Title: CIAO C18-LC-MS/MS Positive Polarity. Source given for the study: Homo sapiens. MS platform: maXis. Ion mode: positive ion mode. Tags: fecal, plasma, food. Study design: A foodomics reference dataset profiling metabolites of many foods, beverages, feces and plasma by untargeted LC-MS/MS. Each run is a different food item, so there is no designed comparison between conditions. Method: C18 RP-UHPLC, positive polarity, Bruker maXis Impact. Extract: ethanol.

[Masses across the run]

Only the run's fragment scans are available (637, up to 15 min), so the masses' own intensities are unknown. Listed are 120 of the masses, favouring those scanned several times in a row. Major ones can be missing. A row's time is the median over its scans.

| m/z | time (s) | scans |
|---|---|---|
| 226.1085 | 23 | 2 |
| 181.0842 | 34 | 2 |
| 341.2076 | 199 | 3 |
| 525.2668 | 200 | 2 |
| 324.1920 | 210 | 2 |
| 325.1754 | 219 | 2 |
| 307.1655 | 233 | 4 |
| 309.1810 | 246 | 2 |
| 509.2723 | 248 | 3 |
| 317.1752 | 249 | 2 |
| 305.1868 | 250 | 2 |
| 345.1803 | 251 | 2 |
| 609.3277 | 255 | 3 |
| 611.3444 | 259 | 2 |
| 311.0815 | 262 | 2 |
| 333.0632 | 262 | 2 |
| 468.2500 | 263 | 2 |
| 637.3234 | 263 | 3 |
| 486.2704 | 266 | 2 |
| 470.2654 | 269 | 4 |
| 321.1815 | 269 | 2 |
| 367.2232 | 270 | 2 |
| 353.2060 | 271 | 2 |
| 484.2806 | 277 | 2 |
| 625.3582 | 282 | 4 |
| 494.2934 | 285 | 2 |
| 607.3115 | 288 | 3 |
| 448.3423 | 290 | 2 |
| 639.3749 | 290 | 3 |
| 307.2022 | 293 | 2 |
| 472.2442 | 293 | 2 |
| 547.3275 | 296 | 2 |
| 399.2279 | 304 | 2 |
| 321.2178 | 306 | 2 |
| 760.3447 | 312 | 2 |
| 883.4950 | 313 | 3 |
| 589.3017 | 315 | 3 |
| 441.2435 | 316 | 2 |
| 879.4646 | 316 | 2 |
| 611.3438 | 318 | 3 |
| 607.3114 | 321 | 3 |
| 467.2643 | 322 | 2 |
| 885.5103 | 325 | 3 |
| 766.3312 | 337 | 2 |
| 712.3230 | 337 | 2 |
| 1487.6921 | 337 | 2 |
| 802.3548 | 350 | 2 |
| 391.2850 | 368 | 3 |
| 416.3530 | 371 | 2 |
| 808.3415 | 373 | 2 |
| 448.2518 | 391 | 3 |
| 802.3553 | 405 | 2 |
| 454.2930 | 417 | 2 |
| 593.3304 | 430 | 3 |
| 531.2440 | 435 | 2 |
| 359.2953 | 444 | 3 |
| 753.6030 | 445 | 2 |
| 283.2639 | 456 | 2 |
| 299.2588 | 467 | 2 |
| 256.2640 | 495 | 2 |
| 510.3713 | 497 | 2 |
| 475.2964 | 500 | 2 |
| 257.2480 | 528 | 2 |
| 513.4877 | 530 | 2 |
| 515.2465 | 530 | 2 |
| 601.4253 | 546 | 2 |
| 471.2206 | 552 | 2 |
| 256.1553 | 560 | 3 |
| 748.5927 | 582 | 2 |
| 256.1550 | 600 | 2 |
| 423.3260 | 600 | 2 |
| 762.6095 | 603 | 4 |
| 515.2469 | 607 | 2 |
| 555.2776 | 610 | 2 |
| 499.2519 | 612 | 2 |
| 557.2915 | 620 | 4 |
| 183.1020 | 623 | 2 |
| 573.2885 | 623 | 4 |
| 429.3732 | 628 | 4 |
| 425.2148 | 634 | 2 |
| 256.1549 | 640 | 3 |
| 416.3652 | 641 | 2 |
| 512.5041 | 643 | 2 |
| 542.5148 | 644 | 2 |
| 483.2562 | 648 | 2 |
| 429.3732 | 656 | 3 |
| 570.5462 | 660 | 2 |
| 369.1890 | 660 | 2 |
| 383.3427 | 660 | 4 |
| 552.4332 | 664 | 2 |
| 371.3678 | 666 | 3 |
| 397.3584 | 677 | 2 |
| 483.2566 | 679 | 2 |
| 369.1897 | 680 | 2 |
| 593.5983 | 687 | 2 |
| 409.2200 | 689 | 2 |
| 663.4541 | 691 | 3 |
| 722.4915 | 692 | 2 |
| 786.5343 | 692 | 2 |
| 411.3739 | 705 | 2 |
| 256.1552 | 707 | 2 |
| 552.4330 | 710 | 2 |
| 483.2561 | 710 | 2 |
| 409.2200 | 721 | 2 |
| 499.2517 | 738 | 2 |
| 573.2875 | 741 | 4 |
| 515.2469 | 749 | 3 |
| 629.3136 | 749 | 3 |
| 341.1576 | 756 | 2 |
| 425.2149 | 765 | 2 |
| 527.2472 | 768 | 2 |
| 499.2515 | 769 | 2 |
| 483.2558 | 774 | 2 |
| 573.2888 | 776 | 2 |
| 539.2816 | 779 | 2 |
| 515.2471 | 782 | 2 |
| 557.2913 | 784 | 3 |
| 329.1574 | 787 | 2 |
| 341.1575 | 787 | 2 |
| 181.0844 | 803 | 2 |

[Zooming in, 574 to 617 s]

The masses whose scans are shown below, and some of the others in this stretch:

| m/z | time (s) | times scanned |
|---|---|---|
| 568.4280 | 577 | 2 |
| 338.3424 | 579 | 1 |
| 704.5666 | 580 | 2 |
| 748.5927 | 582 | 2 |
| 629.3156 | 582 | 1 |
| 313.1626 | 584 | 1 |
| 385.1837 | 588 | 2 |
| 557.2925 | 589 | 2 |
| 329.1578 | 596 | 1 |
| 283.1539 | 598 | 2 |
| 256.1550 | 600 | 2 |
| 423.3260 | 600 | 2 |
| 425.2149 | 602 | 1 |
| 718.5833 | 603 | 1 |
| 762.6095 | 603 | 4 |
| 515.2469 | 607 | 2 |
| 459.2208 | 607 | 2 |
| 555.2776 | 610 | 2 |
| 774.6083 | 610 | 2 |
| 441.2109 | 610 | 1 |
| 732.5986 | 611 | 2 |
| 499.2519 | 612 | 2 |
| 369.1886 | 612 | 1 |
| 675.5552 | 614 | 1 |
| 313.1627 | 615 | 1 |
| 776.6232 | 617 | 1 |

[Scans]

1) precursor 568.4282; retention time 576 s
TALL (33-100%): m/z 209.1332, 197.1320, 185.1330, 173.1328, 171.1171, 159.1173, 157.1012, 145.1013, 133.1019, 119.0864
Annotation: By mass alone: 173.1328 C13H17+, 171.1171 C13H15+, 159.1173 C12H15+, 157.1012 C12H13+, 145.1013 C11H13+, 133.1019 C10H13+, 119.0864 C9H11+. Ranked ion formulas (unconfirmed): C36H59NO2P+ 0.10.

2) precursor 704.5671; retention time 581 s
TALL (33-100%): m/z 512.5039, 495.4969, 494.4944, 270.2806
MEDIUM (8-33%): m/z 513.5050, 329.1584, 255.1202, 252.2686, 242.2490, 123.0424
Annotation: Probably HexCer 33:0;O3, C39H77NO9, as [M+H]+.
Peak formulas, by exact mass:
512.5039 C32H66NO3+
494.4944 C32H64NO2+
270.2806 C17H36NO+
252.2686 C17H34N+
242.2490 C15H32NO+

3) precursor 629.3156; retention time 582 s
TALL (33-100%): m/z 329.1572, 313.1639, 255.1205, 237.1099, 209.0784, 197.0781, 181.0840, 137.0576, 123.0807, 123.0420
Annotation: Not annotated.

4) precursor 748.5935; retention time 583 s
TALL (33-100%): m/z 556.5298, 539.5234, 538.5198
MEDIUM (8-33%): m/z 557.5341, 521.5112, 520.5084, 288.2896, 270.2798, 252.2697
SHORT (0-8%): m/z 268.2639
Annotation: Probably HexCer 35:0;O4, C41H81NO10, as [M+H]+.
Peak formulas, by exact mass:
556.5298 C34H70NO4+
538.5198 C34H68NO3+
520.5084 C34H66NO2+
288.2896 C17H38NO2+
270.2798 C17H36NO+
268.2639 C17H34NO+
252.2697 C17H34N+

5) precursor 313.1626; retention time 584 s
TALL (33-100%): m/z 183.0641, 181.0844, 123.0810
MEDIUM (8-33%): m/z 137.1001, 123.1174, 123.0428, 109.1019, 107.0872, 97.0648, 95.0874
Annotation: Tentative composition C14H26NaO6+. This spectrum alone may not be enough to confirm it.
Peak formulas, by exact mass:
183.0641 C7H12NaO4+
123.1174 C9H15+
109.1019 C8H13+
97.0648 C6H9O+

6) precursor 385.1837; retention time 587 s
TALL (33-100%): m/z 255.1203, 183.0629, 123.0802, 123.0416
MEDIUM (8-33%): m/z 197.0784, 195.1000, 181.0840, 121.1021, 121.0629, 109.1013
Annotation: By mass alone: 121.1021 C9H13+, 109.1013 C8H13+. Ranked ion formulas (unconfirmed): C17H30NaO8+ 0.16.

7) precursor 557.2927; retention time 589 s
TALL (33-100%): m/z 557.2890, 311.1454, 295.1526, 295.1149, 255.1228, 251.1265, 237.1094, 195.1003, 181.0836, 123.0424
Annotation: No confident match or formula.

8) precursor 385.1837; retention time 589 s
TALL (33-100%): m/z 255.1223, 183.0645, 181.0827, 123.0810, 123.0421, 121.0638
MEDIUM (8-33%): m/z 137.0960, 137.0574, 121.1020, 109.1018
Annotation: By mass alone: 121.1020 C9H13+, 109.1018 C8H13+. Ranked ion formulas (unconfirmed): C17H30NaO8+ 0.15.

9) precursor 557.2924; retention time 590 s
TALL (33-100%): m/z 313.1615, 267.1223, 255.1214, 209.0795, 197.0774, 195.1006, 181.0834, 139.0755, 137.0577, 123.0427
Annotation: Ranked ion formulas (unconfirmed): C26H46NaO11+ 0.11.

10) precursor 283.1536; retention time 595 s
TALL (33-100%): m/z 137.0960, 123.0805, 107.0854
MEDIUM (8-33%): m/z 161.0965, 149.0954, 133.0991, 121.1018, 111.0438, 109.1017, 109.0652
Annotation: [M+H]+ of C15H22O5, probably artemisinin, CC1CCC2C(C)C(=O)OC3OC4(C)CCC1C32OO4.
Peak formulas, by exact mass:
161.0965 C11H13O+
137.0960 C9H13O+
121.1018 C9H13+
111.0438 C6H7O2+
109.1017 C8H13+
109.0652 C7H9O+
107.0854 C8H11+
Ranked candidates for C15H22O5 [M+H]+:
artemisinin, CC1CCC2C(C)C(=O)OC3OC4(C)CCC1C32OO4, p=70%
CC1CCC2CC(=O)OC3(C)OC4(C)CCC1C23OO4, p=5%
CC1CCC23OOC(C)(O2)C2OC3(C1)C(C)C(=O)C2C, p=4%
CC1COC2OC3(C)CCC4C(C)C(=O)CC1C24OO3, p=3%
not listed, p=18%

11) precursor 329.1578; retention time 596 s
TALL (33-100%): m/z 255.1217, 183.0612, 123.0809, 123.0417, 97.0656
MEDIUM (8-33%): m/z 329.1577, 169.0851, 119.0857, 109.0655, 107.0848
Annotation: By mass alone: 119.0857 C9H11+, 97.0656 C6H9O+.

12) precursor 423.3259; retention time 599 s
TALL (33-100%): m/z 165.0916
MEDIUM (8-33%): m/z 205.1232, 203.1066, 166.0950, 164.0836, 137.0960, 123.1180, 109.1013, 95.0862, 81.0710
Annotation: Composition C29H43O2+; not identified further. Likely class: Prenol lipids.
Peak formulas, by exact mass:
205.1232 C13H17O2+
203.1066 C13H15O2+
165.0916 C10H13O2+
137.0960 C9H13O+
123.1180 C9H15+
109.1013 C8H13+
95.0862 C7H11+
81.0710 C6H9+

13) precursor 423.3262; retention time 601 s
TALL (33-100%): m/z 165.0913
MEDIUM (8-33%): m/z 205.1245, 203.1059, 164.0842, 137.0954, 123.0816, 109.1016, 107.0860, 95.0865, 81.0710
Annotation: Tentative composition C29H43O2+.
Peak formulas, by exact mass:
205.1245 C13H17O2+
165.0913 C10H13O2+
164.0842 C10H12O2+•
109.1016 C8H13+
107.0860 C8H11+
95.0865 C7H11+
81.0710 C6H9+

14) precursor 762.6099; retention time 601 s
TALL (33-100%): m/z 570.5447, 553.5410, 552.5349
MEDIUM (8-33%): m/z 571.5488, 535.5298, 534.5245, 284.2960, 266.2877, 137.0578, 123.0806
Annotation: Probably HexCer 36:0;O4, C42H83NO10, as [M+H]+.
Peak formulas, by exact mass:
570.5447 C35H72NO4+
552.5349 C35H70NO3+
535.5298 C39H67+
534.5245 C35H68NO2+
284.2960 C18H38NO+

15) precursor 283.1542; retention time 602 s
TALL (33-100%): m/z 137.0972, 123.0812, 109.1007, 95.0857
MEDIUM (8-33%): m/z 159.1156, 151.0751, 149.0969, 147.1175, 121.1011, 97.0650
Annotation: [M+H]+ of C15H22O5, probably artemisinin, CC1CCC2C(C)C(=O)OC3OC4(C)CCC1C32OO4.
Peak formulas, by exact mass:
151.0751 C9H11O2+
149.0969 C10H13O+
147.1175 C11H15+
137.0972 C9H13O+
121.1011 C9H13+
109.1007 C8H13+
97.0650 C6H9O+
95.0857 C7H11+
Ranked candidates for C15H22O5 [M+H]+:
artemisinin, CC1CCC2C(C)C(=O)OC3OC4(C)CCC1C32OO4, p=71%
CC1CCC2CC(=O)OC3(C)OC4(C)CCC1C23OO4, p=5%
CC1CCC23OOC(C)(O2)C2OC3(C1)C(C)C(=O)C2C, p=4%
CC1COC2OC3(C)CCC4C(C)C(=O)CC1C24OO3, p=3%
not listed, p=17%

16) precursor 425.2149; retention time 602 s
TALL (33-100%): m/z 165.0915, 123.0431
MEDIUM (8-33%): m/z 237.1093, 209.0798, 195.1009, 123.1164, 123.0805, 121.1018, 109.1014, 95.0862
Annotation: Tentative composition C20H34NaO8+. Another ion of the same compound would help confirm this.
Peak formulas, by exact mass:
195.1009 C9H16NaO3+
165.0915 C10H13O2+
123.1164 C9H15+
121.1018 C9H13+
109.1014 C8H13+
95.0862 C7H11+

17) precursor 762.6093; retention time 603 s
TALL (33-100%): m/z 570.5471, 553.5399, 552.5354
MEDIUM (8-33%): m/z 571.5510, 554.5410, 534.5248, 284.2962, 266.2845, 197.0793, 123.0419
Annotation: Probably HexCer 36:0;O4, C42H83NO10, as [M+H]+.
Peak formulas, by exact mass:
570.5471 C35H72NO4+
552.5354 C35H70NO3+
534.5248 C35H68NO2+
284.2962 C18H38NO+
266.2845 C18H36N+

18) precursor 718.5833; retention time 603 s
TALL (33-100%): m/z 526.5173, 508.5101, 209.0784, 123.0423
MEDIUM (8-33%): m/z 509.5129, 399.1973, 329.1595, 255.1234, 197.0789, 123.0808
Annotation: Unassigned.

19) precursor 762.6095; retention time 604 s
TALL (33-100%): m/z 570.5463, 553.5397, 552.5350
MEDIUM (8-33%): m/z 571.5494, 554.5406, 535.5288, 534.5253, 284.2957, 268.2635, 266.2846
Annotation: Probably HexCer 36:0;O4, C42H83NO10, as [M+H]+.
Peak formulas, by exact mass:
570.5463 C35H72NO4+
552.5350 C35H70NO3+
534.5253 C35H68NO2+
284.2957 C18H38NO+
268.2635 C17H34NO+
266.2846 C18H36N+

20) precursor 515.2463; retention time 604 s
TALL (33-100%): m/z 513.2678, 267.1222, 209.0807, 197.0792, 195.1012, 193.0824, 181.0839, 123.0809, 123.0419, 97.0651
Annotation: Tentative composition C21H35N6O9+. This spectrum alone may not be enough to confirm it.
Peak formulas, by exact mass:
193.0824 C6H13N2O5+
97.0651 C6H9O+

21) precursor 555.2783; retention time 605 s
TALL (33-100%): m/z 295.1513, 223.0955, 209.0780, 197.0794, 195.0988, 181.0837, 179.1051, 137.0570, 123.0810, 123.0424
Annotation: No annotation.

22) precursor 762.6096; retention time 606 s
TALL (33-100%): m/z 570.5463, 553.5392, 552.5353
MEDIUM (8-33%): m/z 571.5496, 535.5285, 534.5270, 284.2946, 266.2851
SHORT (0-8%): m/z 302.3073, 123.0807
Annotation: Probably HexCer 36:0;O4, C42H83NO10, as [M+H]+.
Peak formulas, by exact mass:
570.5463 C35H72NO4+
552.5353 C35H70NO3+
535.5285 C39H67+
534.5270 C35H68NO2+
302.3073 C18H40NO2+
284.2946 C18H38NO+
266.2851 C18H36N+

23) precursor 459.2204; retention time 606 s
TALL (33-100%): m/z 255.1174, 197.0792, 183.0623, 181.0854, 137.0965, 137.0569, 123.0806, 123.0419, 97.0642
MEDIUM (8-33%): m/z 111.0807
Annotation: Tentative composition C20H36NaO10+. Another ion of the same compound would help confirm this.
Peak formulas, by exact mass:
183.0623 C7H12NaO4+
137.0965 C9H13O+
111.0807 C7H11O+
97.0642 C6H9O+

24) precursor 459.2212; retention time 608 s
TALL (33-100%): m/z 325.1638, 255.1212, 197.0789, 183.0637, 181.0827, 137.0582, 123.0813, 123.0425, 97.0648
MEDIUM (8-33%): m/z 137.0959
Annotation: Tentative composition C20H36NaO10+. Another ion of the same compound would help confirm this.
Peak formulas, by exact mass:
183.0637 C7H12NaO4+
137.0959 C9H13O+
97.0648 C6H9O+

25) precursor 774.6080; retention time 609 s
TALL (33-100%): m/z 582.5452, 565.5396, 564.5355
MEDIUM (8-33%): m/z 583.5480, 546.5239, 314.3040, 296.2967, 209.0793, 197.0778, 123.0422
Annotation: Probably HexCer 37:1;O4, C43H83NO10, as [M+H]+.
Peak formulas, by exact mass:
582.5452 C36H72NO4+
564.5355 C36H70NO3+
546.5239 C36H68NO2+
296.2967 C19H38NO+

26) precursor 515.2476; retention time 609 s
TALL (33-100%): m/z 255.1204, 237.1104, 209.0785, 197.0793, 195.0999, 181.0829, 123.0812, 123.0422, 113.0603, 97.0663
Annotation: Tentative composition C21H35N6O9+. This spectrum alone may not be enough to confirm it.
Peak formulas, by exact mass:
195.0999 C7H11N6O+
113.0603 C6H9O2+
97.0663 C6H9O+

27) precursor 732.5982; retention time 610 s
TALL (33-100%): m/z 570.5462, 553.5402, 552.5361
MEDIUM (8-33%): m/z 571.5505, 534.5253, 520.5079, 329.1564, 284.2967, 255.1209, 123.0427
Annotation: C41H82NO9+; most likely C41H81NO9 as [M+H]+. No structure assigned. Likely class: Sphingolipids.
Peak formulas, by exact mass:
570.5462 C35H72NO4+
552.5361 C35H70NO3+
534.5253 C35H68NO2+
520.5079 C34H66NO2+
284.2967 C18H38NO+

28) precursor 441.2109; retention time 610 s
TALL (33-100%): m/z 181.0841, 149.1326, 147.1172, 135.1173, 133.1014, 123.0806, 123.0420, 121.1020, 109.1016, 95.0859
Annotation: Tentative composition C20H34NaO9+. This scan alone may not settle the call.
Peak formulas, by exact mass:
149.1326 C11H17+
147.1172 C11H15+
135.1173 C10H15+
133.1014 C10H13+
121.1020 C9H13+
109.1016 C8H13+
95.0859 C7H11+

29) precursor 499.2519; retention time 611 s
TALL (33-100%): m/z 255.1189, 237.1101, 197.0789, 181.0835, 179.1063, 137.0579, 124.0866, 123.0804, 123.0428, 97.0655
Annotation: Tentative composition C23H40NaO10+.
Peak formulas, by exact mass:
97.0655 C6H9O+

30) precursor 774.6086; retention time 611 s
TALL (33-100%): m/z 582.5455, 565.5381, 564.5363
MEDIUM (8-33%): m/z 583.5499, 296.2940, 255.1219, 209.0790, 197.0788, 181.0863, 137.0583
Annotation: Probably HexCer 37:1;O4, C43H83NO10, as [M+H]+.
Peak formulas, by exact mass:
582.5455 C36H72NO4+
564.5363 C36H70NO3+
296.2940 C19H38NO+

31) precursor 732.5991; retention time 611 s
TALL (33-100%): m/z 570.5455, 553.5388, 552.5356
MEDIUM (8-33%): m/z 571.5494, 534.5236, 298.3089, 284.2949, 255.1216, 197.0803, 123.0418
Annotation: C41H82NO9+; most likely C41H81NO9 as [M+H]+. No structure assigned. Likely class: Sphingolipids.
Peak formulas, by exact mass:
570.5455 C35H72NO4+
552.5356 C35H70NO3+
534.5236 C35H68NO2+
284.2949 C18H38NO+

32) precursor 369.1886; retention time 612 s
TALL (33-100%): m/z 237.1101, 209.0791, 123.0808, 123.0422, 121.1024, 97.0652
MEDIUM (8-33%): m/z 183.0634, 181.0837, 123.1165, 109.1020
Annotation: C17H30NaO7+; most likely C17H30O7 as [M+Na]+. No structure assigned. This scan alone may not settle the call.
Peak formulas, by exact mass:
183.0634 C7H12NaO4+
123.1165 C9H15+
121.1024 C9H13+
109.1020 C8H13+
97.0652 C6H9O+

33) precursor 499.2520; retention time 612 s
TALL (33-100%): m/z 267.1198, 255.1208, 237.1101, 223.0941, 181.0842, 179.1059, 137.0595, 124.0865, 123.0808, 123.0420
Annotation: Unassigned.

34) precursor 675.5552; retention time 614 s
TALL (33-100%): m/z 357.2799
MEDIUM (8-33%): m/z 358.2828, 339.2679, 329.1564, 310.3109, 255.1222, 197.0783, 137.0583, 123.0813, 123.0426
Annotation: C42H75O6+; most likely C42H74O6 as [M+H]+. No structure assigned. Likely class: Steroids and steroid derivatives. This scan alone may not settle the call.
Peak formulas, by exact mass:
357.2799 C24H37O2+
339.2679 C24H35O+
Ranked candidates for C42H74O6 [M+H]+:
CCCCCCC(O)CCCCCCCCCCC(=O)OC1CCC2(C)C(CCC3C2CC(O)C2(C)C(C(C)CCC(=O)O)CCC32)C1 (in silico), p=7%
CCCCCCC(O)CCCCCCCCCCC(=O)OC1CCC2(C)C(C1)CC(O)C1C2CCC2(C)C(C(C)CCC(=O)O)CCC12 (in silico), p=5%
not listed, p=88%

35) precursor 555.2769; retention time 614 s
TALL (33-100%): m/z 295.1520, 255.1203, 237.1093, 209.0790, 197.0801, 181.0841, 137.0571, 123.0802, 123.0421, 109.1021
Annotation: By mass alone: 109.1021 C8H13+. Ranked ion formulas (unconfirmed): C26H44NaO11+ 0.15.

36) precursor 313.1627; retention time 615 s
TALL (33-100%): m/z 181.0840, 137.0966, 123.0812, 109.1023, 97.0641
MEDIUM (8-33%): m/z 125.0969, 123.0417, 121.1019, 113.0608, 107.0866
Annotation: Tentative composition C14H26NaO6+. This spectrum alone may not be enough to confirm it.
Peak formulas, by exact mass:
137.0966 C9H13O+
125.0969 C8H13O+
121.1019 C9H13+
113.0608 C6H9O2+
109.1023 C8H13+
107.0866 C8H11+
97.0641 C6H9O+

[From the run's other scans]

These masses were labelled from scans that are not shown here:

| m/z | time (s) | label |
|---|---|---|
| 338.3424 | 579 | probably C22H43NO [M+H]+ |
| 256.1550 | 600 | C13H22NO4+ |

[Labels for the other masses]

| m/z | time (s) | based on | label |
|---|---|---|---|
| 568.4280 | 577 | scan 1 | unassigned |
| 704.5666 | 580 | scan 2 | likely HexCer 33:0;O3, C39H77NO9 [M+H]+ |
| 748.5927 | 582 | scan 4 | likely HexCer 35:0;O4, C41H81NO10 [M+H]+ |
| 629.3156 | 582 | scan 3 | unassigned |
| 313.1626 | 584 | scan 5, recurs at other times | tentatively C14H26NaO6+ (perhaps background, or a peak's tail) |
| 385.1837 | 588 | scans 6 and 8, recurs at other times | unassigned (perhaps background, or a peak's tail) |
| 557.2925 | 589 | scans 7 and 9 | unassigned |
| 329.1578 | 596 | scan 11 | unassigned |
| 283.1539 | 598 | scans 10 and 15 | likely artemisinin, C15H22O5 [M+H]+ |
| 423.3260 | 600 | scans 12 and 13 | C29H43O2+ |
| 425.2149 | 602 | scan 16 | tentatively C20H34NaO8+ |
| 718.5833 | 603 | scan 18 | unassigned |
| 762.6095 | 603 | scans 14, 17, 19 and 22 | likely HexCer 36:0;O4, C42H83NO10 [M+H]+ |
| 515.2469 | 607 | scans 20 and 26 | tentatively C21H35N6O9+ |
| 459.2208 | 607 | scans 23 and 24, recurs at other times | tentatively C20H36NaO10+ (perhaps background, or a peak's tail) |
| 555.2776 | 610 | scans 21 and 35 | unassigned |
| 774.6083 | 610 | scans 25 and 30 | likely HexCer 37:1;O4, C43H83NO10 [M+H]+ |
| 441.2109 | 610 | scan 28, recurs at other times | tentatively C20H34NaO9+ (perhaps background, or a peak's tail) |
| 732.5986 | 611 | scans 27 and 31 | probably C41H81NO9 [M+H]+ |
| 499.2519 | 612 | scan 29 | tentatively C23H40NaO10+ |
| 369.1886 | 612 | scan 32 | probably C17H30O7 [M+Na]+ |
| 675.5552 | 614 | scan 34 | probably C42H74O6 [M+H]+ |
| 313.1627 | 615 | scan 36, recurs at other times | tentatively C14H26NaO6+ (perhaps background, or a peak's tail) |
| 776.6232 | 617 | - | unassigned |